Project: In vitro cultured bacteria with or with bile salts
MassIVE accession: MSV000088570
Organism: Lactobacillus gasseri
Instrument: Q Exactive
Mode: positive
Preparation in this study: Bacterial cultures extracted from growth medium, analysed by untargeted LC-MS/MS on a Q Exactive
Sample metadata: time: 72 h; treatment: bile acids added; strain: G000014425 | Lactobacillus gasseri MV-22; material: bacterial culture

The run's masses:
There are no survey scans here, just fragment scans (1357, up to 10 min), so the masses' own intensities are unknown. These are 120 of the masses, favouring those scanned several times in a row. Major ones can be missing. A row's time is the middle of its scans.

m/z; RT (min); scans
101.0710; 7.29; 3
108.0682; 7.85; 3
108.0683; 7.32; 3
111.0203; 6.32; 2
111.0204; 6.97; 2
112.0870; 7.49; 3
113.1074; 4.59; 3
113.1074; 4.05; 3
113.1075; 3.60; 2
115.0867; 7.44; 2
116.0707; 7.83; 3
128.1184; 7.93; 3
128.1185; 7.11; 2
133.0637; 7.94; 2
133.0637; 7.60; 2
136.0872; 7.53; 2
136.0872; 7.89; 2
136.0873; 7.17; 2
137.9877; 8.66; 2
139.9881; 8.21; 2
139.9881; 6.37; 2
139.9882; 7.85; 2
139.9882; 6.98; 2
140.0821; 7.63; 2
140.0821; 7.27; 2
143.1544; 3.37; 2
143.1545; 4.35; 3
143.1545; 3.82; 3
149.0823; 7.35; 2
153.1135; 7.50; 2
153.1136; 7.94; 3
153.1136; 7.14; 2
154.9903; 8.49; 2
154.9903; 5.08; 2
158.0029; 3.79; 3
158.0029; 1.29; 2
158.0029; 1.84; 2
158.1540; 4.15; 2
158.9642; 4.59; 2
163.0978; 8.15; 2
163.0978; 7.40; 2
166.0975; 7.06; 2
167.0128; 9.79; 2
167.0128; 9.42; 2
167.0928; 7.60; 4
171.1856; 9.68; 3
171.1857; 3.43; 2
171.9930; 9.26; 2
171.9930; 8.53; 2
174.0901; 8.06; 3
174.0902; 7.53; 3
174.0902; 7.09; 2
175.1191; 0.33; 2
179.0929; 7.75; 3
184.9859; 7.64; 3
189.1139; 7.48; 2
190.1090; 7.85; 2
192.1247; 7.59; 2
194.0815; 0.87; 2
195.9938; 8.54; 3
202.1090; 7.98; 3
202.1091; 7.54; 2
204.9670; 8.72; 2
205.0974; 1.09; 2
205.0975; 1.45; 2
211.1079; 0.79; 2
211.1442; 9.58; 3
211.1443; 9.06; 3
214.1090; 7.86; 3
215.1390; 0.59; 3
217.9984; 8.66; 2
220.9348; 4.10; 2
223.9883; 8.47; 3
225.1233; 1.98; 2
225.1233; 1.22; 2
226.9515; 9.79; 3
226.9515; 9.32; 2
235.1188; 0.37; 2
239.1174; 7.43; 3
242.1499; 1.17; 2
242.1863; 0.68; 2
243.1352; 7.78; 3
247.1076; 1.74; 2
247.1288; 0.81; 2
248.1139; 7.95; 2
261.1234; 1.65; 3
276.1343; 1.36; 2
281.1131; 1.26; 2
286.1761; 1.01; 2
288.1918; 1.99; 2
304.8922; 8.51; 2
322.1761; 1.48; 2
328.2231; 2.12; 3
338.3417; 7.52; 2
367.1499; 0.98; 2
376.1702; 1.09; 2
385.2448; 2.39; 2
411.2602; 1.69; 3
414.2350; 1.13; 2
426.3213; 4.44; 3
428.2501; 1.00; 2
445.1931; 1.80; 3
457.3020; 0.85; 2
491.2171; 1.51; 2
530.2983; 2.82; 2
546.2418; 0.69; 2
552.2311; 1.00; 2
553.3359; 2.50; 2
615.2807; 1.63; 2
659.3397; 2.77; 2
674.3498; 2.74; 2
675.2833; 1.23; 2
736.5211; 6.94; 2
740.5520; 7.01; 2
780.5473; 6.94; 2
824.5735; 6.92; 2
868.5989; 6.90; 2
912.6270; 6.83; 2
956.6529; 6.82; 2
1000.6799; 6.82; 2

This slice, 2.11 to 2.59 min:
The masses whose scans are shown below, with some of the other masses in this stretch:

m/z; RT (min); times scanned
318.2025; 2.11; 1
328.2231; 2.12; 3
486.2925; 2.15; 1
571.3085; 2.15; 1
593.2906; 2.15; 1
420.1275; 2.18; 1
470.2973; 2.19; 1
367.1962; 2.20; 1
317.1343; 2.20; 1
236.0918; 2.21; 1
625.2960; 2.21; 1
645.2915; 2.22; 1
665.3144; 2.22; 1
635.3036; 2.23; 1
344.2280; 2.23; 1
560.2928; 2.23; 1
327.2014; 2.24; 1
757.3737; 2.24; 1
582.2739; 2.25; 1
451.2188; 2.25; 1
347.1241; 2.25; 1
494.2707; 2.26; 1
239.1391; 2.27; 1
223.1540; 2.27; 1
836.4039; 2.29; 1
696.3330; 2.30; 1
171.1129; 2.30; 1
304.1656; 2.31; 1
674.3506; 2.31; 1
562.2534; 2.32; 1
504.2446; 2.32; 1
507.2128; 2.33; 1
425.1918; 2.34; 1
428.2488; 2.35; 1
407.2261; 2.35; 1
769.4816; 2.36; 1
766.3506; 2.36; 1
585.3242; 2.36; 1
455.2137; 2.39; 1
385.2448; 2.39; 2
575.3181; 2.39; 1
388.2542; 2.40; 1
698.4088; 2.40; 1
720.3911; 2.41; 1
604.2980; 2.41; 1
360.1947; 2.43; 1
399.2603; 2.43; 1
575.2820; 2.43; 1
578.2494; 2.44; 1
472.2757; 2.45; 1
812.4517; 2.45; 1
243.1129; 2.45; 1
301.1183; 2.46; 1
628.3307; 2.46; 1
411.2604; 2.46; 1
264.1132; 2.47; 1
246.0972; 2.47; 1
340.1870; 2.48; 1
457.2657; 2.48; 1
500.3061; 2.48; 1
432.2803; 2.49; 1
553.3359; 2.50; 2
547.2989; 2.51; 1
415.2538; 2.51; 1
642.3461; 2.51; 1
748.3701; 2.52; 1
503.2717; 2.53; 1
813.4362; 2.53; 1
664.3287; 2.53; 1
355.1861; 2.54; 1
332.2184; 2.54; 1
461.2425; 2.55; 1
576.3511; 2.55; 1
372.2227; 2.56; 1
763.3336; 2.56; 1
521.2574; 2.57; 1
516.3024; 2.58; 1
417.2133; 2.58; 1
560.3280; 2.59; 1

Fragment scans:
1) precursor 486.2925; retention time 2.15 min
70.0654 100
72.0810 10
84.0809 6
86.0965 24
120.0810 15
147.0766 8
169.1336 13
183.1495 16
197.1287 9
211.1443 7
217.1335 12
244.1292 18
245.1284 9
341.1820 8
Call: Ion C22H40N5O7+, likely [M+H]+ of C22H39N5O7; structure open.
Candidates for C22H39N5O7 [M+H]+, with the chance of each:
CC(C)CC(NC(=O)C1CCCN1C(=O)C(N)C(C)C)C(=O)NCC(=O)NC(C(=O)O)C(C)O (in silico) 0.12
not listed 0.88
Fragment ions:
m/z 70.0654 C4H8N+
m/z 72.0810 C4H10N+
m/z 84.0809 C5H10N+
m/z 86.0965 C5H12N+
m/z 120.0810 C8H10N+
m/z 147.0766 C5H11N2O3+
m/z 169.1336 C9H17N2O+
m/z 183.1495 C10H19N2O+
m/z 197.1287 C10H17N2O2+
m/z 211.1443 C11H19N2O2+
m/z 217.1335 C13H17N2O+
m/z 244.1292 C10H18N3O4+
m/z 245.1284 C14H17N2O2+
m/z 341.1820 C15H25N4O5+ (loss of C7H15NO2)

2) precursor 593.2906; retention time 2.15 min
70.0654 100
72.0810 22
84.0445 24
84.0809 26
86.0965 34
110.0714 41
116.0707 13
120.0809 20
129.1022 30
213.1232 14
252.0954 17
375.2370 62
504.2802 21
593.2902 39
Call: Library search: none. Ranked ion formulas (unconfirmed): C25H42N6NaO9+ 0.19. Small ions: 129.1022 C6H13N2O+, 120.0809 C8H10N+, 116.0707 C5H10NO2+, 110.0714 C5H8N3+, 86.0965 C5H12N+, 84.0809 C5H10N+, 84.0445 C4H6NO+, 72.0810 C4H10N+, 70.0654 C4H8N+. Commonly read as 120.0809 (phenylalanine immonium), 110.0714 (histidine immonium), 86.0965 (leucine or isoleucine immonium), though other structures fit.

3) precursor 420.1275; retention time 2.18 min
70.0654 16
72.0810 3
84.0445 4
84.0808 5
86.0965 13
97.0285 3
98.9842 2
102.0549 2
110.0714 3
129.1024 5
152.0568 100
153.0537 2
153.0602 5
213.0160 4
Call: Ion C14H23N5O8P+, likely [M+H]+ of C14H22N5O8P; structure open.
Fragment ions:
m/z 70.0654 C4H8N+
m/z 84.0445 C4H6NO+
m/z 84.0808 C5H10N+
m/z 86.0965 C5H12N+
m/z 129.1024 C6H13N2O+
m/z 152.0568 C5H6N5O+

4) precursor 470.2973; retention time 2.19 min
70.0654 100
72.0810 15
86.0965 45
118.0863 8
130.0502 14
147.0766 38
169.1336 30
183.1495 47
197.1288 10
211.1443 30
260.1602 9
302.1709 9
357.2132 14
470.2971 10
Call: Ion C22H40N5O6+, likely [M+H]+ of C22H39N5O6; structure open.
Fragment ions:
m/z 70.0654 C4H8N+
m/z 72.0810 C4H10N+
m/z 86.0965 C5H12N+
m/z 118.0863 C5H12NO2+
m/z 130.0502 C5H8NO3+
m/z 147.0766 C5H11N2O3+
m/z 169.1336 C9H17N2O+
m/z 183.1495 C10H19N2O+
m/z 197.1288 C10H17N2O2+
m/z 211.1443 C11H19N2O2+
m/z 260.1602 C11H22N3O4+
m/z 302.1709 C13H24N3O5+ (loss of C9H16N2O)
m/z 357.2132 C16H29N4O5+ (loss of C6H11NO)
m/z 470.2971 precursor

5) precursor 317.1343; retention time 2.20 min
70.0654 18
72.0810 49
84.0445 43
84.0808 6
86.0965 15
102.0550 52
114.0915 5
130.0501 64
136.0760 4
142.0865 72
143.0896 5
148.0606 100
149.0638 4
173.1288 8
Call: Ion C13H21N2O7+, likely [M+H]+ of C13H20N2O7; structure open.
Candidates for C13H20N2O7 [M+H]+, with the chance of each:
CC(=O)C(=O)NC(C(=O)NC(CCC(=O)O)C(=O)O)C(C)C (in silico) 0.12
not listed 0.88
Fragment ions:
m/z 70.0654 C4H8N+
m/z 72.0810 C4H10N+
m/z 84.0445 C4H6NO+
m/z 84.0808 C5H10N+
m/z 86.0965 C5H12N+
m/z 102.0550 C4H8NO2+
m/z 114.0915 C6H12NO+
m/z 130.0501 C5H8NO3+ (loss of C8H13NO4)
m/z 136.0760 C8H10NO+ (loss of C5H11NO6)
m/z 142.0865 C7H12NO2+ (loss of C6H9NO5)
m/z 148.0606 C5H10NO4+ (loss of C8H11NO3)
m/z 173.1288 C8H17N2O2+ (loss of C5H4O5)

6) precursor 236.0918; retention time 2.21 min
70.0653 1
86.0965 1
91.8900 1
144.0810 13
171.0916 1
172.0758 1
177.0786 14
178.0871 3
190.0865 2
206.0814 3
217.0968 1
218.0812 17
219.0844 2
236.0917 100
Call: Composition C12H14NO4+; not identified further.
Fragment ions:
m/z 70.0653 C4H8N+ (loss of C8H6O4)
m/z 144.0810 C10H10N+ (loss of C2H4O4)
m/z 172.0758 C11H10NO+ (loss of CH2O2 + H2O)
m/z 177.0786 C10H11NO2+•
m/z 178.0871 C10H12NO2+ (loss of C2H2O2)
m/z 190.0865 C11H12NO2+ (loss of CH2O2)
m/z 206.0814 C11H12NO3+ (loss of CH2O)
m/z 218.0812 C12H12NO3+ (loss of H2O)
m/z 236.0917 precursor

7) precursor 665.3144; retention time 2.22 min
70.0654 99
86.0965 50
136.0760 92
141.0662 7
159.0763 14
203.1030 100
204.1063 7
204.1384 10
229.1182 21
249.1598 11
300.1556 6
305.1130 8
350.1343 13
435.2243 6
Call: Ion C30H45N6O11+, likely [M+H]+ of C30H44N6O11; structure open.
Candidates for C30H44N6O11 [M+H]+, with the chance of each:
CC(C)CC(N)C(=O)NC(CC(=O)O)C(=O)NC(C)C(=O)NC(Cc1ccc(O)cc1)C(=O)N1CCCC1C(=O)NC(CO)C(=O)O (in silico) 0.14
not listed 0.86
Fragment ions:
m/z 70.0654 C4H8N+
m/z 86.0965 C5H12N+
m/z 136.0760 C8H10NO+
m/z 141.0662 C6H9N2O2+
m/z 159.0763 C6H11N2O3+
m/z 203.1030 C8H15N2O4+
m/z 204.1384 C13H18NO+
m/z 229.1182 C10H17N2O4+
m/z 249.1598 C14H21N2O2+
m/z 300.1556 C13H22N3O5+
m/z 305.1130 C15H17N2O5+
m/z 350.1343 C16H20N3O6+

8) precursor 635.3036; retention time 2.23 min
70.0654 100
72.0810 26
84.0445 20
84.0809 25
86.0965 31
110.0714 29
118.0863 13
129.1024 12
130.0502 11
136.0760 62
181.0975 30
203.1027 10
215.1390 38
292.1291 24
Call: Ion C29H43N6O10+, likely [M+H]+ of C29H42N6O10; structure open. Likely class: Carboxylic acids and derivatives.
Candidates for C29H42N6O10 [M+H]+, with the chance of each:
CC(C)C(NC(=O)C1CCCN1C(=O)C(CCC(=O)O)NC(=O)C(CCC(N)=O)NC(=O)C(N)Cc1ccc(O)cc1)C(=O)O (in silico) 0.22
not listed 0.78
Fragment ions:
m/z 70.0654 C4H8N+
m/z 72.0810 C4H10N+
m/z 84.0445 C4H6NO+
m/z 84.0809 C5H10N+
m/z 86.0965 C5H12N+
m/z 110.0714 C5H8N3+
m/z 118.0863 C5H12NO2+
m/z 129.1024 C6H13N2O+
m/z 130.0502 C5H8NO3+
m/z 136.0760 C8H10NO+
m/z 181.0975 C9H13N2O2+
m/z 203.1027 C8H15N2O4+
m/z 215.1390 C10H19N2O3+
m/z 292.1291 C14H18N3O4+

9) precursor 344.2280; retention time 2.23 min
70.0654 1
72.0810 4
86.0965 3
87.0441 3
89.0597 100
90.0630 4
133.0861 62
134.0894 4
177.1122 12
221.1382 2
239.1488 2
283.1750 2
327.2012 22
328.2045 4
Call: C14H30O8, seen as [M+NH4]+; assigned to heptaethylene glycol, OCCOCCOCCOCCOCCOCCOCCO.
Candidates for C14H30O8 [M+NH4]+, with the chance of each:
heptaethylene glycol, OCCOCCOCCOCCOCCOCCOCCO 0.96
not listed 0.04
Fragment ions:
m/z 89.0597 C4H9O2+
m/z 133.0861 C6H13O3+
m/z 177.1122 C8H17O4+
m/z 327.2012 C14H31O8+ (loss of NH3)

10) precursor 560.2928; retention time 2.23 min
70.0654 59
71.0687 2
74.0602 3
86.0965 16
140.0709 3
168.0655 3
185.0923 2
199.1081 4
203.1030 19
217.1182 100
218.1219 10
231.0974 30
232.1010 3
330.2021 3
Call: Composition C24H42N5O10+; not identified further. Likely class: Polypeptides.
Fragment ions:
m/z 70.0654 C4H8N+
m/z 86.0965 C5H12N+
m/z 203.1030 C8H15N2O4+
m/z 217.1182 C9H17N2O4+
m/z 231.0974 C9H15N2O5+

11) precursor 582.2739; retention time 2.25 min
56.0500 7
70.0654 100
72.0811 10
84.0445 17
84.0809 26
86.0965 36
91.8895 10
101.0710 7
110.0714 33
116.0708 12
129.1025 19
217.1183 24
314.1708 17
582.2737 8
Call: Ion C24H41N5NaO10+, likely [M+Na]+ of C24H41N5O10; structure open. Another ion of the same compound would help confirm this.
Fragment ions:
m/z 56.0500 C3H6N+
m/z 70.0654 C4H8N+
m/z 72.0811 C4H10N+
m/z 84.0445 C4H6NO+
m/z 84.0809 C5H10N+
m/z 86.0965 C5H12N+
m/z 101.0710 C4H9N2O+
m/z 110.0714 C5H8N3+
m/z 116.0708 C5H10NO2+
m/z 129.1025 C6H13N2O+
m/z 217.1183 C9H17N2O4+
m/z 314.1708 C14H24N3O5+
m/z 582.2737 precursor

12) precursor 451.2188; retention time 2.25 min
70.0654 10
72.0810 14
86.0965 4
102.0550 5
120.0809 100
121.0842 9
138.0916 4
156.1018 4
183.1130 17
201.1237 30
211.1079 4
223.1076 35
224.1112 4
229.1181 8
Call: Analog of Glu-Val-Phe (CC(C)C(NC(=O)C(N)CCC(=O)O)C(=O)NC(Cc1ccccc1)C(=O)O); mass difference +57.0215, +C2H3NO. Formula C21H30N4O7, [M+H]+.
Fragment ions:
m/z 70.0654 C4H8N+
m/z 72.0810 C4H10N+
m/z 86.0965 C5H12N+
m/z 102.0550 C4H8NO2+
m/z 120.0809 C8H10N+
m/z 138.0916 C8H12NO+
m/z 156.1018 C8H14NO2+
m/z 183.1130 C9H15N2O2+
m/z 201.1237 C9H17N2O3+
m/z 211.1079 C10H15N2O3+
m/z 223.1076 C11H15N2O3+
m/z 229.1181 C10H17N2O4+

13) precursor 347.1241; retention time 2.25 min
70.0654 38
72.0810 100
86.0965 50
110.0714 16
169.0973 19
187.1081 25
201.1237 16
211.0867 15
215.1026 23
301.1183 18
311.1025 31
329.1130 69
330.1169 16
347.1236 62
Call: Ion formula probably C17H19N2O6+. This spectrum alone may not be enough to confirm it.
Fragment ions:
m/z 70.0654 C4H8N+
m/z 72.0810 C4H10N+
m/z 86.0965 C5H12N+
m/z 169.0973 C8H13N2O2+ (loss of C9H6O4)
m/z 211.0867 C13H11N2O+ (loss of C4H8O5)
m/z 215.1026 C9H15N2O4+ (loss of C8H4O2)
m/z 301.1183 C16H17N2O4+ (loss of CH2O2)
m/z 311.1025 C17H15N2O4+ (loss of 2 H2O)
m/z 329.1130 C17H17N2O5+ (loss of H2O)
m/z 347.1236 precursor

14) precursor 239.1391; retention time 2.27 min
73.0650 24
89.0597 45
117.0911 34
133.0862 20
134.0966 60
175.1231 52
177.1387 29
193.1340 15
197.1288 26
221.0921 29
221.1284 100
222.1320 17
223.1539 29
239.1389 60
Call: Composition C12H19N2O3+; not identified further.
Fragment ions:
m/z 73.0650 C4H9O+ (loss of C8H10N2O2)
m/z 117.0911 C6H13O2+ (loss of C6H6N2O)
m/z 134.0966 C9H12N+ (loss of C3H7NO3)
m/z 175.1231 C11H15N2+ (loss of CH2O2 + H2O)
m/z 177.1387 C11H17N2+ (loss of CH2O3)
m/z 193.1340 C11H17N2O+ (loss of CH2O2)
m/z 197.1288 C10H17N2O2+ (loss of C2H2O)
m/z 221.1284 C12H17N2O2+ (loss of H2O)
m/z 239.1389 precursor

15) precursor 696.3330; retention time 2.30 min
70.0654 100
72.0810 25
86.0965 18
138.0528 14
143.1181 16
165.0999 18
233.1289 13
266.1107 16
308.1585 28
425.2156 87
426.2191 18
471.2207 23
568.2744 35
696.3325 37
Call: Ion C32H47N7NaO9+, likely [M+Na]+ of C32H47N7O9; structure open.
Candidates for C32H47N7O9 [M+Na]+, with the chance of each:
CC(N)C(=O)NC(C(=O)N1CCCC1C(=O)NC(Cc1ccc(O)cc1)C(=O)N1CCCC1C(=O)NC(CCC(N)=O)C(=O)O)C(C)C 0.12
CCC(C)C(NC(=O)CN)C(=O)N1CCCC1C(=O)NC(Cc1ccc(O)cc1)C(=O)N1CCCC1C(=O)NC(CCC(N)=O)C(=O)O (in silico) 0.03
not listed 0.85
Fragment ions:
m/z 70.0654 C4H8N+
m/z 72.0810 C4H10N+
m/z 86.0965 C5H12N+
m/z 143.1181 C7H15N2O+
m/z 165.0999 C7H14N2NaO+
m/z 233.1289 C13H17N2O2+
m/z 266.1107 C10H17N3NaO4+
m/z 308.1585 C13H23N3NaO4+
m/z 696.3325 precursor

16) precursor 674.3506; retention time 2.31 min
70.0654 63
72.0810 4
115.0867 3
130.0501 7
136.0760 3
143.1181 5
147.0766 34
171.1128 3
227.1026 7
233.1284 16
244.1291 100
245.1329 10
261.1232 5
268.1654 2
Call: Elutes with scan 15, and the two masses fit one molecule, C32H47N7O9, as [M+Na]+ there and [M+H]+ here. [M+H]+ of C32H47N7O9; a weak lead is CC(N)C(=O)NC(C(=O)N1CCCC1C(=O)NC(Cc1ccc(O)cc1)C(=O)N1CCCC1C(=O)NC(CCC(N)=O)C(=O)O)C(C)C or something close to it.
Fragment ions:
m/z 70.0654 C4H8N+
m/z 72.0810 C4H10N+
m/z 130.0501 C5H8NO3+
m/z 143.1181 C7H15N2O+
m/z 147.0766 C5H11N2O3+
m/z 227.1026 C10H15N2O4+
m/z 233.1284 C13H17N2O2+
m/z 244.1291 C10H18N3O4+
m/z 261.1232 C14H17N2O3+

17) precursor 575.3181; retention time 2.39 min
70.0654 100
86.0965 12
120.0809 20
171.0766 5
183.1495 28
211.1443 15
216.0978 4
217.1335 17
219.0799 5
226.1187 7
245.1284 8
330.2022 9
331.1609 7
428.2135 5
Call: Ion formula probably C26H44N6NaO7+. Another ion of the same compound would help confirm this.
Fragment ions:
m/z 70.0654 C4H8N+
m/z 86.0965 C5H12N+
m/z 120.0809 C8H10N+
m/z 171.0766 C7H11N2O3+
m/z 183.1495 C10H19N2O+
m/z 211.1443 C11H19N2O2+
m/z 217.1335 C13H17N2O+
m/z 219.0799 C16H11O+
m/z 226.1187 C10H16N3O3+
m/z 245.1284 C14H17N2O2+
m/z 330.2022 C15H28N3O5+
m/z 331.1609 C13H23N4O6+
m/z 428.2135 C18H30N5O7+ (loss of C8H14NNa)

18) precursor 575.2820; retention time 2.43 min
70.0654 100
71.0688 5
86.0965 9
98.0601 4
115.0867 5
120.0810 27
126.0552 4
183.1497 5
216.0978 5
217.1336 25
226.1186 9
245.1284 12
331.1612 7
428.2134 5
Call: [M+H]+ of C27H38N6O8; a weak lead is NC(=O)CCC(NC(=O)C1CCCN1C(=O)C1CCCN1C(=O)C(N)Cc1ccccc1)C(=O)NC(CO)C(=O)O or something close to it.
Fragment ions:
m/z 70.0654 C4H8N+
m/z 86.0965 C5H12N+
m/z 98.0601 C5H8NO+
m/z 115.0867 C5H11N2O+
m/z 120.0810 C8H10N+
m/z 183.1497 C10H19N2O+
m/z 216.0978 C8H14N3O4+
m/z 217.1336 C13H17N2O+
m/z 226.1186 C10H16N3O3+
m/z 245.1284 C14H17N2O2+
m/z 331.1612 C13H23N4O6+
m/z 428.2134 C18H30N5O7+ (loss of C9H9NO)

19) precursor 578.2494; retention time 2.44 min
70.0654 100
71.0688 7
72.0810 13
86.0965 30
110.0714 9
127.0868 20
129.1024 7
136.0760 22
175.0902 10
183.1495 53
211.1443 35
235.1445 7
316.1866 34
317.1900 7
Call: Ion formula probably C23H40N5O10S+.
Fragment ions:
m/z 70.0654 C4H8N+
m/z 72.0810 C4H10N+
m/z 86.0965 C5H12N+
m/z 110.0714 C5H8N3+
m/z 127.0868 C6H11N2O+
m/z 129.1024 C6H13N2O+
m/z 136.0760 C8H10NO+
m/z 175.0902 C7H15N2OS+
m/z 183.1495 C10H19N2O+
m/z 211.1443 C11H19N2O2+
m/z 235.1445 C13H19N2O2+
m/z 316.1866 C14H26N3O5+

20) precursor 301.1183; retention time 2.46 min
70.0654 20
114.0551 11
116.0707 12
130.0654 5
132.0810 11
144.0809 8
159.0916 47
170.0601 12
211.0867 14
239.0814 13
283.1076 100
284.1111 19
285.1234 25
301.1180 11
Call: Ion C16H17N2O4+, likely [M+H]+ of C16H16N2O4; structure open.
Candidates for C16H16N2O4 [M+H]+, with the chance of each:
3,4,5-trihydroxy-1-(9H-pyrido[3,4-b]indol-1-yl)pentan-1-one, O=C(CC(O)C(O)CO)c1nccc2c1[nH]c1ccccc12 0.38
OCC1C(O)C(O)C(O)c2nc(C#Cc3ccccc3)cn21 0.06
3,4,5-trihydroxy-2-(9H-pyrido[3,4-b]indol-1-yl)pentanal, O=CC(c1nccc2c1[nH]c1ccccc12)C(O)C(O)CO 0.04
not listed 0.52
Fragment ions:
m/z 70.0654 C4H8N+
m/z 114.0551 C5H8NO2+ (loss of C11H9NO2)
m/z 116.0707 C5H10NO2+ (loss of C11H7NO2)
m/z 130.0654 C9H8N+ (loss of C7H9NO4)
m/z 132.0810 C9H10N+ (loss of C7H7NO4)
m/z 144.0809 C10H10N+ (loss of C6H7NO4)
m/z 159.0916 C10H11N2+ (loss of C6H6O4)
m/z 170.0601 C11H8NO+ (loss of C5H9NO3)
m/z 211.0867 C13H11N2O+ (loss of C3H6O3)
m/z 239.0814 C14H11N2O2+ (loss of C2H6O2)
m/z 283.1076 C16H15N2O3+ (loss of H2O)
m/z 301.1180 precursor

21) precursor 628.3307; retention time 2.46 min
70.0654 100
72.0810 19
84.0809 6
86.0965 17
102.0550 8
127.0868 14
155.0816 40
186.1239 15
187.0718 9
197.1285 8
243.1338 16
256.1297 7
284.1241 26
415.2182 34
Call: Ion C27H46N7O10+, likely [M+H]+ of C27H45N7O10; structure open.
Fragment ions:
m/z 70.0654 C4H8N+
m/z 72.0810 C4H10N+
m/z 84.0809 C5H10N+
m/z 86.0965 C5H12N+
m/z 102.0550 C4H8NO2+
m/z 127.0868 C6H11N2O+
m/z 155.0816 C7H11N2O2+
m/z 186.1239 C8H16N3O2+
m/z 197.1285 C10H17N2O2+
m/z 243.1338 C11H19N2O4+
m/z 256.1297 C11H18N3O4+
m/z 284.1241 C12H18N3O5+
m/z 415.2182 C18H31N4O7+

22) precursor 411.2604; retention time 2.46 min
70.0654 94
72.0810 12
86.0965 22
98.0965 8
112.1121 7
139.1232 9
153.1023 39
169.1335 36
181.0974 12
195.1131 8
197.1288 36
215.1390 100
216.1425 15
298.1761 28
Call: Ion C20H35N4O5+, likely [M+H]+ of C20H34N4O5; structure open. Likely class: Polypeptides.
Fragment ions:
m/z 70.0654 C4H8N+
m/z 72.0810 C4H10N+
m/z 86.0965 C5H12N+
m/z 98.0965 C6H12N+
m/z 112.1121 C7H14N+
m/z 139.1232 C8H15N2+
m/z 153.1023 C8H13N2O+
m/z 169.1335 C9H17N2O+
m/z 181.0974 C9H13N2O2+
m/z 195.1131 C10H15N2O2+
m/z 197.1288 C10H17N2O2+
m/z 215.1390 C10H19N2O3+ (loss of C10H16N2O2)
m/z 298.1761 C14H24N3O4+ (loss of C6H11NO)

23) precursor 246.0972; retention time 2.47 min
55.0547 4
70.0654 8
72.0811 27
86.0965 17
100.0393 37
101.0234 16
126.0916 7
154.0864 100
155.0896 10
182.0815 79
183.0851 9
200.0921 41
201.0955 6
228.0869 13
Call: Ion C10H16NO6+, likely [M+H]+ of C10H15NO6; structure open.
Candidates for C10H15NO6 [M+H]+, with the chance of each:
CC(C)C(NC(=O)C(=O)CCC(=O)O)C(=O)O (in silico) 0.13
2-formamido-3-oxo-2-propan-2-ylhexanedioic acid, CC(C)C(NC=O)(C(=O)O)C(=O)CCC(=O)O 0.05
not listed 0.82
Fragment ions:
m/z 55.0547 C4H7+ (loss of C6H9NO6)
m/z 70.0654 C4H8N+ (loss of C6H8O6)
m/z 72.0811 C4H10N+ (loss of C6H6O6)
m/z 86.0965 C5H12N+ (loss of C5H4O6)
m/z 100.0393 C4H6NO2+ (loss of C6H10O4)
m/z 101.0234 C4H5O3+ (loss of C6H11NO3)
m/z 126.0916 C7H12NO+ (loss of C3H4O5)
m/z 154.0864 C8H12NO2+ (loss of C2H4O4)
m/z 182.0815 C9H12NO3+ (loss of CH2O2 + H2O)
m/z 200.0921 C9H14NO4+ (loss of CH2O2)
m/z 228.0869 C10H14NO5+ (loss of H2O)

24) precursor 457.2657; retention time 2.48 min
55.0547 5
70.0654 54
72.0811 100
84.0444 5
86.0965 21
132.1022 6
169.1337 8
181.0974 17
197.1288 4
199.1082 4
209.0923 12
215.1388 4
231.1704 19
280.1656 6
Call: Ion C21H37N4O7+, likely [M+H]+ of C21H36N4O7; structure open.
Candidates for C21H36N4O7 [M+H]+, with the chance of each:
CC(C)CC(NC(=O)C(NC(=O)C1CCCN1C(=O)C(N)CCC(=O)O)C(C)C)C(=O)O (in silico) 0.13
CCC(C)C(NC(=O)C(NC(=O)C1CCCN1C(=O)C(N)CCC(=O)O)C(C)C)C(=O)O (in silico) 0.06
not listed 0.81
Fragment ions:
m/z 55.0547 C4H7+
m/z 70.0654 C4H8N+
m/z 72.0811 C4H10N+
m/z 84.0444 C4H6NO+
m/z 86.0965 C5H12N+
m/z 132.1022 C6H14NO2+
m/z 169.1337 C9H17N2O+
m/z 181.0974 C9H13N2O2+
m/z 199.1082 C9H15N2O3+
m/z 209.0923 C10H13N2O3+
m/z 215.1388 C10H19N2O3+
m/z 231.1704 C11H23N2O3+
m/z 280.1656 C14H22N3O3+ (loss of C7H15NO4)

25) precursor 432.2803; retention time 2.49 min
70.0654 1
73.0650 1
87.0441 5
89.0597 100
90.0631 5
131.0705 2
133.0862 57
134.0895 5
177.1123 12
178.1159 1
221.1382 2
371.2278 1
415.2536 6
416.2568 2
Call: [M+NH4]+ of C18H38O10, probably Nonaethylene glycol, OCCOCCOCCOCCOCCOCCOCCOCCOCCO. Likely class: Organooxygen compounds.
Candidates for C18H38O10 [M+NH4]+, with the chance of each:
Nonaethylene glycol, OCCOCCOCCOCCOCCOCCOCCOCCOCCO 0.88
not listed 0.12
Fragment ions:
m/z 87.0441 C4H7O2+
m/z 89.0597 C4H9O2+
m/z 133.0862 C6H13O3+
m/z 177.1123 C8H17O4+
m/z 415.2536 C18H39O10+ (loss of NH3)

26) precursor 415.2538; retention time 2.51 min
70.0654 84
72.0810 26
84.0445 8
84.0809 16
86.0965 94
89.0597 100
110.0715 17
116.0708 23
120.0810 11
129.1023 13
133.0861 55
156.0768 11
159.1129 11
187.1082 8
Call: Comes out with scan 25, and together they fit one molecule, C18H38O10, as [M+NH4]+ there and [M+H]+ here. From this scan alone: Ion formula probably C19H35N4O6+. This scan alone may not settle the call.
Fragment ions:
m/z 70.0654 C4H8N+
m/z 72.0810 C4H10N+
m/z 84.0445 C4H6NO+
m/z 84.0809 C5H10N+
m/z 86.0965 C5H12N+
m/z 89.0597 C4H9O2+
m/z 110.0715 C5H8N3+
m/z 116.0708 C5H10NO2+
m/z 120.0810 C8H10N+
m/z 129.1023 C6H13N2O+
m/z 133.0861 C6H13O3+
m/z 156.0768 C6H10N3O2+
m/z 159.1129 C7H15N2O2+
m/z 187.1082 C8H15N2O3+

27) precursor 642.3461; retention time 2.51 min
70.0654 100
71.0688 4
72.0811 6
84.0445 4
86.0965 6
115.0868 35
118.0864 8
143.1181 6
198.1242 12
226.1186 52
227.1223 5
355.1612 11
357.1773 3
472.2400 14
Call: Ion C28H48N7O10+, likely [M+H]+ of C28H47N7O10; structure open.
Fragment ions:
m/z 70.0654 C4H8N+
m/z 72.0811 C4H10N+
m/z 84.0445 C4H6NO+
m/z 86.0965 C5H12N+
m/z 115.0868 C5H11N2O+
m/z 118.0864 C5H12NO2+
m/z 143.1181 C7H15N2O+
m/z 198.1242 C9H16N3O2+
m/z 226.1186 C10H16N3O3+
m/z 472.2400 C20H34N5O8+ (loss of C8H14N2O2)

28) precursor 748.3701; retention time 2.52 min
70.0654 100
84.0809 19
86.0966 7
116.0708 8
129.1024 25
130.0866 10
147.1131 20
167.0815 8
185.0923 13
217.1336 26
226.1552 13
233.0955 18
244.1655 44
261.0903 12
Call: Likely CSCCC(NC(=O)C(N)CCC(=O)O)C(=O)N1CCCC1C(=O)NC(Cc1ccccc1)C(=O)N1CCCC1C(=O)NC(CCCCN)C(=O)O or a close isomer (C35H53N7O9S, [M+H]+).
Fragment ions:
m/z 70.0654 C4H8N+
m/z 84.0809 C5H10N+
m/z 86.0966 C5H12N+
m/z 116.0708 C5H10NO2+
m/z 129.1024 C6H13N2O+
m/z 130.0866 C6H12NO2+
m/z 147.1131 C6H15N2O2+
m/z 167.0815 C8H11N2O2+
m/z 185.0923 C8H13N2O3+
m/z 217.1336 C13H17N2O+
m/z 226.1552 C11H20N3O2+
m/z 244.1655 C11H22N3O3+

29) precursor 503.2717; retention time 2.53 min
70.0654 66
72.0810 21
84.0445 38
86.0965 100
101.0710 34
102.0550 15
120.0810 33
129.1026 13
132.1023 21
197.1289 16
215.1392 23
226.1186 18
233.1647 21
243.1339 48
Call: Ion C22H39N4O9+, likely [M+H]+ of C22H38N4O9; structure open.
Candidates for C22H38N4O9 [M+H]+, with the chance of each:
CC(C)CC(N)C(=O)NC(CCC(=O)O)C(=O)NC(CCC(=O)O)C(=O)NC(CC(C)C)C(=O)O 0.13
not listed 0.87
Fragment ions:
m/z 70.0654 C4H8N+
m/z 72.0810 C4H10N+
m/z 84.0445 C4H6NO+
m/z 86.0965 C5H12N+
m/z 101.0710 C4H9N2O+
m/z 102.0550 C4H8NO2+
m/z 120.0810 C8H10N+
m/z 129.1026 C6H13N2O+
m/z 132.1023 C6H14NO2+
m/z 197.1289 C10H17N2O2+
m/z 215.1392 C10H19N2O3+
m/z 226.1186 C10H16N3O3+
m/z 233.1647 C14H21N2O+
m/z 243.1339 C11H19N2O4+

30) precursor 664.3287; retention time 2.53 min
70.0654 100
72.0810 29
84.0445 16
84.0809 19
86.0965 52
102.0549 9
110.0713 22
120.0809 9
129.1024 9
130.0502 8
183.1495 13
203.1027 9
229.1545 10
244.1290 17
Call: Appears at about the same time as scan 27, and together they fit one molecule, C28H47N7O10, as [M+H]+ there and [M+Na]+ here. The ion is then C28H47N7NaO10+.
Fragment ions:
m/z 70.0654 C4H8N+
m/z 72.0810 C4H10N+
m/z 84.0445 C4H6NO+
m/z 84.0809 C5H10N+
m/z 86.0965 C5H12N+
m/z 102.0549 C4H8NO2+
m/z 110.0713 C5H8N3+
m/z 120.0809 C8H10N+
m/z 129.1024 C6H13N2O+
m/z 130.0502 C5H8NO3+
m/z 183.1495 C10H19N2O+
m/z 229.1545 C11H21N2O3+

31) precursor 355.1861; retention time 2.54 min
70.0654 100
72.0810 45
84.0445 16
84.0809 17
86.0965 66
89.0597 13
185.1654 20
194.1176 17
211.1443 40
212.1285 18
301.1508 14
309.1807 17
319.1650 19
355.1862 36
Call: Ion C17H27N2O6+, likely [M+H]+ of C17H26N2O6; structure open.
Fragment ions:
m/z 70.0654 C4H8N+
m/z 72.0810 C4H10N+
m/z 84.0445 C4H6NO+
m/z 84.0809 C5H10N+
m/z 86.0965 C5H12N+
m/z 89.0597 C4H9O2+
m/z 185.1654 C10H21N2O+ (loss of C7H6O5)
m/z 194.1176 C11H16NO2+ (loss of C6H11NO4)
m/z 211.1443 C11H19N2O2+ (loss of C6H8O4)
m/z 212.1285 C11H18NO3+ (loss of C6H9NO3)
m/z 309.1807 C16H25N2O4+ (loss of CH2O2)
m/z 319.1650 C17H23N2O4+ (loss of 2 H2O)
m/z 355.1862 precursor

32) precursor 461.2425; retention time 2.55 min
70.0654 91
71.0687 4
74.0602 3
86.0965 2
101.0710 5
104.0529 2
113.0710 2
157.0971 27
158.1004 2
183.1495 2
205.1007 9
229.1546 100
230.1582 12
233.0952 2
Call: Composition C20H37N4O6S+; not identified further.
Fragment ions:
m/z 70.0654 C4H8N+
m/z 101.0710 C4H9N2O+
m/z 157.0971 C7H13N2O2+
m/z 229.1546 C11H21N2O3+

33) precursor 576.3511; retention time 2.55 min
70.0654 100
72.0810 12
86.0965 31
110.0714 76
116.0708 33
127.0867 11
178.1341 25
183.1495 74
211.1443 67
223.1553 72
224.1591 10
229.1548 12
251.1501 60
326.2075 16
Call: Ion C28H46N7O6+, likely [M+H]+ of C28H45N7O6; structure open.
Fragment ions:
m/z 70.0654 C4H8N+
m/z 72.0810 C4H10N+
m/z 86.0965 C5H12N+
m/z 110.0714 C5H8N3+
m/z 116.0708 C5H10NO2+
m/z 127.0867 C6H11N2O+
m/z 178.1341 C10H16N3+
m/z 183.1495 C10H19N2O+
m/z 211.1443 C11H19N2O2+
m/z 223.1553 C11H19N4O+
m/z 229.1548 C11H21N2O3+
m/z 251.1501 C12H19N4O2+
m/z 326.2075 C16H28N3O4+

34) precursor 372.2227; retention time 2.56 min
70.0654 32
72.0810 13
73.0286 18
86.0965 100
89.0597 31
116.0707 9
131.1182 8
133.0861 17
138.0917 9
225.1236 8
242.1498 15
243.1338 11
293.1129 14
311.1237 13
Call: Ion formula probably C15H34NO9+. This scan alone may not settle the call.
Fragment ions:
m/z 73.0286 C3H5O2+
m/z 89.0597 C4H9O2+
m/z 133.0861 C6H13O3+

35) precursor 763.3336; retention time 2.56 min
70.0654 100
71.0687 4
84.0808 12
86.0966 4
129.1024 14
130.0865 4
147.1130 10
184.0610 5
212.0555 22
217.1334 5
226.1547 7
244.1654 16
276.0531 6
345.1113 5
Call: Composition C35H51N6O11S+; not identified further.
Fragment ions:
m/z 70.0654 C4H8N+
m/z 84.0808 C5H10N+
m/z 129.1024 C6H13N2O+
m/z 130.0865 C6H12NO2+
m/z 147.1130 C6H15N2O2+
m/z 212.0555 C9H10NO5+
m/z 217.1334 C13H17N2O+
m/z 226.1547 C11H20N3O2+
m/z 244.1654 C11H22N3O3+

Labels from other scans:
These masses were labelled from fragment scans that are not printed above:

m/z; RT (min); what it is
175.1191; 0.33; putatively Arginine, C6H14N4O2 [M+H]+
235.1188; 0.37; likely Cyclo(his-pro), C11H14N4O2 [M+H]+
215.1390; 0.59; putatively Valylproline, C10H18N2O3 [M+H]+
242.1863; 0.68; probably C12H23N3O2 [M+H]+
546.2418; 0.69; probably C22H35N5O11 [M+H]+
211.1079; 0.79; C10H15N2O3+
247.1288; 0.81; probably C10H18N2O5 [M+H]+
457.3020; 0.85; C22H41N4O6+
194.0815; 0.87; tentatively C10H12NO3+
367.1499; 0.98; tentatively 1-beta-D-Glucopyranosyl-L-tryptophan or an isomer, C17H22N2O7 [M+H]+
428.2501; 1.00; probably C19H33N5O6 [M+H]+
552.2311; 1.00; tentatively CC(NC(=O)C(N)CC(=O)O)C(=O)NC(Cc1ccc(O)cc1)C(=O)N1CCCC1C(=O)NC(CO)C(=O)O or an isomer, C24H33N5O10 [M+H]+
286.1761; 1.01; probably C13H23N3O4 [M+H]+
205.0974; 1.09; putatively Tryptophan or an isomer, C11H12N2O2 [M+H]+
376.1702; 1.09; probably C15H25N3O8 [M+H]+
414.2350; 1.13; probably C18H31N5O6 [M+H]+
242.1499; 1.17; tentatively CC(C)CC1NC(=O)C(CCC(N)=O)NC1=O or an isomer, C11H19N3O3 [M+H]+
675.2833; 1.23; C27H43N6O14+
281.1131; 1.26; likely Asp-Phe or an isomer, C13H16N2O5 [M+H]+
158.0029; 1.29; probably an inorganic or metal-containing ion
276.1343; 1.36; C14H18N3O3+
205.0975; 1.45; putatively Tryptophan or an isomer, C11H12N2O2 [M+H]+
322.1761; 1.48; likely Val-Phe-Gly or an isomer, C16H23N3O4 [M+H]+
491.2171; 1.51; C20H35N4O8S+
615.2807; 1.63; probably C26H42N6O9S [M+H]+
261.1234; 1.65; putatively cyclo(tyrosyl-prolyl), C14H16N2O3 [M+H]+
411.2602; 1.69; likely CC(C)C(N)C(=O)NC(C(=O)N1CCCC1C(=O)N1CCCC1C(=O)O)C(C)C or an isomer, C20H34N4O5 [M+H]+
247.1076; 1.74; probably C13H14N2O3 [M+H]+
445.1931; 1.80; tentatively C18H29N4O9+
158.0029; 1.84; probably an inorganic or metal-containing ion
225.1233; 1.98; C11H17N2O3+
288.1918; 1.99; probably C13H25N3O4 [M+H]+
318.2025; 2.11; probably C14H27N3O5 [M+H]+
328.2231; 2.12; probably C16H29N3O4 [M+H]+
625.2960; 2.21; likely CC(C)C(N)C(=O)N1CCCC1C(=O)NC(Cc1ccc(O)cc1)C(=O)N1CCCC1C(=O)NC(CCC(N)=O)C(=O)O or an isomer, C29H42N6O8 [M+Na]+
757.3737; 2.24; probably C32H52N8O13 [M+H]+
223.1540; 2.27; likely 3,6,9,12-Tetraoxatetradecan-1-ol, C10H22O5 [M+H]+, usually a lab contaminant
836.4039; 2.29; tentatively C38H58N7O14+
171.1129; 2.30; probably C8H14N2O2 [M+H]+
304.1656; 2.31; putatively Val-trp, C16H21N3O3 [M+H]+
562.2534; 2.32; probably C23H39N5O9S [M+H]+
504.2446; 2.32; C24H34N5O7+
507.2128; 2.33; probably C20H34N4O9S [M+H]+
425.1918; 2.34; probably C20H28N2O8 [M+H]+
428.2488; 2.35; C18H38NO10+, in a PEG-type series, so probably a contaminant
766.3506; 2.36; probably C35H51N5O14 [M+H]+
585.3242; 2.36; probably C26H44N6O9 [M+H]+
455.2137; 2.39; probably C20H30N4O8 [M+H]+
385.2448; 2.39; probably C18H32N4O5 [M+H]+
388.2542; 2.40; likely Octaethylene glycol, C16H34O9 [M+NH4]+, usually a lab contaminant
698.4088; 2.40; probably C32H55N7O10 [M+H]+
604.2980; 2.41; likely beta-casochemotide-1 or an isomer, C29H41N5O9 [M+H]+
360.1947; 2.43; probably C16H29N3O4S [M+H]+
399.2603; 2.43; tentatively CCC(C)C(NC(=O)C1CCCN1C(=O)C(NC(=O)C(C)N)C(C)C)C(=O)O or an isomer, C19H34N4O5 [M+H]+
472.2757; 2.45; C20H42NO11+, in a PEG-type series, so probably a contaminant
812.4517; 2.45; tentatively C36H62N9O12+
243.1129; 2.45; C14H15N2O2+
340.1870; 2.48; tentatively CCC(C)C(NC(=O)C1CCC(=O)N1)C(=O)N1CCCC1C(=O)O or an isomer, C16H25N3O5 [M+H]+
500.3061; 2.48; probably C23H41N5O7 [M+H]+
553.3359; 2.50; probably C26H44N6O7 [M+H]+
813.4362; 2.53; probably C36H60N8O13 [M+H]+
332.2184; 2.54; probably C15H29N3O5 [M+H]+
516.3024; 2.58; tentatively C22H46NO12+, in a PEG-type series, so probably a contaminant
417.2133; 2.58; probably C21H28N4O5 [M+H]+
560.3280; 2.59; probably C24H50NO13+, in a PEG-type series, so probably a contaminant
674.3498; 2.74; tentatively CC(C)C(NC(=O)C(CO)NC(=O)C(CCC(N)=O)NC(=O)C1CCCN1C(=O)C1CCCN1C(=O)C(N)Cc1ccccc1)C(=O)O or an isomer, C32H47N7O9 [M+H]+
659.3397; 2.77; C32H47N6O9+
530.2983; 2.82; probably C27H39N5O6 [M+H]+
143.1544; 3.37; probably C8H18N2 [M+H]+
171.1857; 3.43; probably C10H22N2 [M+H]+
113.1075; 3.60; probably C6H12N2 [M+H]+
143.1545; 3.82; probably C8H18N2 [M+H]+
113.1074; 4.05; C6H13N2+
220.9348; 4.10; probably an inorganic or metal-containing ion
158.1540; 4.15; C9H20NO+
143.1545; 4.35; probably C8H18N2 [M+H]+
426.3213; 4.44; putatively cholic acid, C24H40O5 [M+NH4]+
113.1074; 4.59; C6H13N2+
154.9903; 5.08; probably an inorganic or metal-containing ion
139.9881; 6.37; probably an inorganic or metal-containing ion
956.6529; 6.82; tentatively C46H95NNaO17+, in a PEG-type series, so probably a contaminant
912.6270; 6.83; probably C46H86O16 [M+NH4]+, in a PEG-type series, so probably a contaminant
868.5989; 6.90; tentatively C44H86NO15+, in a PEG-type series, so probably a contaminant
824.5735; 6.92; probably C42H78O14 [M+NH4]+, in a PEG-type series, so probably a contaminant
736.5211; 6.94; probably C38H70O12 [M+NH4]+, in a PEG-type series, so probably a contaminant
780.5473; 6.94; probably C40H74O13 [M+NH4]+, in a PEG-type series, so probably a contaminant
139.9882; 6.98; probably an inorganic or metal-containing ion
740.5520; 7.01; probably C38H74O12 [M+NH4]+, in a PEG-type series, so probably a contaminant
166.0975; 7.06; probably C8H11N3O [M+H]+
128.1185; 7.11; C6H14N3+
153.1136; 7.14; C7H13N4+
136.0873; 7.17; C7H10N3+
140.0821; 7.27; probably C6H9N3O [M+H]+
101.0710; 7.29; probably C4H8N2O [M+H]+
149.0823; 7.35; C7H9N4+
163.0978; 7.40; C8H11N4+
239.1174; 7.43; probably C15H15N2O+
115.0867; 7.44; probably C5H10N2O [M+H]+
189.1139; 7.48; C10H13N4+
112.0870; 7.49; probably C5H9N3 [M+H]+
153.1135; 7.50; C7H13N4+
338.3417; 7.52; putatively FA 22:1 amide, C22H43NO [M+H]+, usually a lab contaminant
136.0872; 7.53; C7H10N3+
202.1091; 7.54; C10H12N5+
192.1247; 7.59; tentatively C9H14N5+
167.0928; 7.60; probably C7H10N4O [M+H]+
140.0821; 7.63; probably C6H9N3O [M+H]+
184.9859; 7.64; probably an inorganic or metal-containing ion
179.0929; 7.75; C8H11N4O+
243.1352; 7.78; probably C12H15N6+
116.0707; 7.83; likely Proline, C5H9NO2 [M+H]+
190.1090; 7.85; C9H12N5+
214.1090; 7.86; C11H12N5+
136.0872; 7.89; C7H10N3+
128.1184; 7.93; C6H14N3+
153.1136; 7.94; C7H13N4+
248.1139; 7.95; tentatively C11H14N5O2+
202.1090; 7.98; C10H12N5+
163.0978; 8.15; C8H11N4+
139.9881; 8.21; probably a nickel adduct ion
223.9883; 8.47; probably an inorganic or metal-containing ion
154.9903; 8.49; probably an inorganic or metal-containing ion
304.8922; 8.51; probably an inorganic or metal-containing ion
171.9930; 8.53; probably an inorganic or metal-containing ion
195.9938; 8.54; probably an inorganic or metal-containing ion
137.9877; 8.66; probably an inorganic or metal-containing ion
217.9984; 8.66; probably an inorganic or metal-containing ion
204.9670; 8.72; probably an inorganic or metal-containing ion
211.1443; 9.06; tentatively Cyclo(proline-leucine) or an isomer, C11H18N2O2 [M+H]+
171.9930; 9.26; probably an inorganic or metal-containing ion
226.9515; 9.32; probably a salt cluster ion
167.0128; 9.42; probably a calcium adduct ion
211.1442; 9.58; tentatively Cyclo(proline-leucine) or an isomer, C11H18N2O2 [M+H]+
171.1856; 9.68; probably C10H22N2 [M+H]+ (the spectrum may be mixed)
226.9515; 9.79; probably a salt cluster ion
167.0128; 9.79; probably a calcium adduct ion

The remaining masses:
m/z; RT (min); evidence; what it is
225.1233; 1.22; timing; probably [M+H-NH3]+ of the molecule that gives 242.1499 (tentatively CC(C)CC1NC(=O)C(CCC(N)=O)NC1=O or an isomer)
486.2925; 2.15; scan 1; probably C22H39N5O7 [M+H]+
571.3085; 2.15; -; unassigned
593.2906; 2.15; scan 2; unassigned
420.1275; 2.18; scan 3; probably C14H22N5O8P [M+H]+
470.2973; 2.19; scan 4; probably C22H39N5O6 [M+H]+
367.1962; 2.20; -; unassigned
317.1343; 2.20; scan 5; probably C13H20N2O7 [M+H]+
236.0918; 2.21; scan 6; C12H14NO4+
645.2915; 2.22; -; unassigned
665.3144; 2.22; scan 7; probably C30H44N6O11 [M+H]+
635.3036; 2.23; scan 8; probably C29H42N6O10 [M+H]+
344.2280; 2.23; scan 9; heptaethylene glycol, C14H30O8 [M+NH4]+, usually a lab contaminant
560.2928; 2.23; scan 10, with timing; probably [M+H]+ of the molecule that gives 582.2739 (C24H41N5O10)
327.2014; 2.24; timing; probably [M+H]+ of the molecule that gives 344.2280 (heptaethylene glycol), usually a lab contaminant
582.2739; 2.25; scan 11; probably C24H41N5O10 [M+Na]+
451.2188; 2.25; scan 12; probably C21H30N4O7 [M+H]+
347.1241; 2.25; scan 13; tentatively C17H19N2O6+
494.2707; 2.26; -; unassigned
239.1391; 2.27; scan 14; C12H19N2O3+
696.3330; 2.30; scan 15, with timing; probably [M+Na]+ of the molecule that gives 674.3506 (C32H47N7O9)
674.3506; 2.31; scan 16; tentatively CC(N)C(=O)NC(C(=O)N1CCCC1C(=O)NC(Cc1ccc(O)cc1)C(=O)N1CCCC1C(=O)NC(CCC(N)=O)C(=O)O)C(C)C or an isomer, C32H47N7O9 [M+H]+
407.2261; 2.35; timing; probably [M+Na]+ of the molecule that gives 385.2448 (C18H32N4O5)
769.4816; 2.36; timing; probably [2M+H]+ of the molecule that gives 385.2448 (C18H32N4O5)
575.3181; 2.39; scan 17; tentatively C26H44N6NaO7+
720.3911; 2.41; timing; probably [M+Na]+ of the molecule that gives 698.4088 (C32H55N7O10)
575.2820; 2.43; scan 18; tentatively NC(=O)CCC(NC(=O)C1CCCN1C(=O)C1CCCN1C(=O)C(N)Cc1ccccc1)C(=O)NC(CO)C(=O)O or an isomer, C27H38N6O8 [M+H]+
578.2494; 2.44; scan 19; tentatively C23H40N5O10S+
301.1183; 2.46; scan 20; probably C16H16N2O4 [M+H]+
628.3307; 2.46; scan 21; probably C27H45N7O10 [M+H]+
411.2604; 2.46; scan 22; probably C20H34N4O5 [M+H]+
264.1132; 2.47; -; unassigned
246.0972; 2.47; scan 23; probably C10H15NO6 [M+H]+
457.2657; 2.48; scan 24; probably C21H36N4O7 [M+H]+
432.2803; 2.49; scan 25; likely Nonaethylene glycol, C18H38O10 [M+NH4]+, usually a lab contaminant
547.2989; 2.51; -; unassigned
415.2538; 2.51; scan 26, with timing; tentatively C19H35N4O6+, though it may just be [M+H]+ of the molecule that gives 432.2803 (likely Nonaethylene glycol), usually a lab contaminant
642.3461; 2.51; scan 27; probably C28H47N7O10 [M+H]+
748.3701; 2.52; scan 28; likely CSCCC(NC(=O)C(N)CCC(=O)O)C(=O)N1CCCC1C(=O)NC(Cc1ccccc1)C(=O)N1CCCC1C(=O)NC(CCCCN)C(=O)O or an isomer, C35H53N7O9S [M+H]+
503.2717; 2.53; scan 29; probably C22H38N4O9 [M+H]+
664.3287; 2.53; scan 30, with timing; probably [M+Na]+ of the molecule that gives 642.3461 (C28H47N7O10)
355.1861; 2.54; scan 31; probably C17H26N2O6 [M+H]+
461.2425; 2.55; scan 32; C20H37N4O6S+
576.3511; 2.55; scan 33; probably C28H45N7O6 [M+H]+
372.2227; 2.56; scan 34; tentatively C15H34NO9+
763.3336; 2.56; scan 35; C35H51N6O11S+
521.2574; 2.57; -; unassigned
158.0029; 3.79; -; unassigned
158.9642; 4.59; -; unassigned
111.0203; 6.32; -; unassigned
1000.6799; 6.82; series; probably a PEG-type polymer or detergent, one of a series 44.026 Da apart in neutral mass
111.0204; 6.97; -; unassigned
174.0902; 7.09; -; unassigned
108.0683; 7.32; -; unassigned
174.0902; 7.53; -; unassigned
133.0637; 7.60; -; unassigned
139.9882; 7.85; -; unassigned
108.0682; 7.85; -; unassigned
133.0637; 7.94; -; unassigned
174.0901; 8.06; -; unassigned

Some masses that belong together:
- At 1.17 min, 2 masses probably come from one molecule, tentatively CC(C)CC1NC(=O)C(CCC(N)=O)NC1=O or an isomer (C11H19N3O3): 242.1499 [M+H]+ and 225.1233 [M+H-NH3]+.
- At 2.23 min, 2 masses probably come from one molecule, heptaethylene glycol (C14H30O8), usually a lab contaminant: 344.2280 [M+NH4]+ and 327.2014 [M+H]+.
- At 2.25 min, 2 masses probably come from one molecule, C24H41N5O10: 582.2739 [M+Na]+ and 560.2928 [M+H]+.
- At 2.31 min, 2 masses probably come from one molecule, tentatively CC(N)C(=O)NC(C(=O)N1CCCC1C(=O)NC(Cc1ccc(O)cc1)C(=O)N1CCCC1C(=O)NC(CCC(N)=O)C(=O)O)C(C)C or an isomer (C32H47N7O9): 674.3506 [M+H]+ and 696.3330 [M+Na]+.
- At 2.39 min, 3 masses probably come from one molecule, C18H32N4O5: 385.2448 [M+H]+, 407.2261 [M+Na]+ and 769.4816 [2M+H]+.
- At 2.40 min, 2 masses probably come from one molecule, C32H55N7O10: 698.4088 [M+H]+ and 720.3911 [M+Na]+.
- At 2.51 min, 2 masses probably come from one molecule, C28H47N7O10: 642.3461 [M+H]+ and 664.3287 [M+Na]+.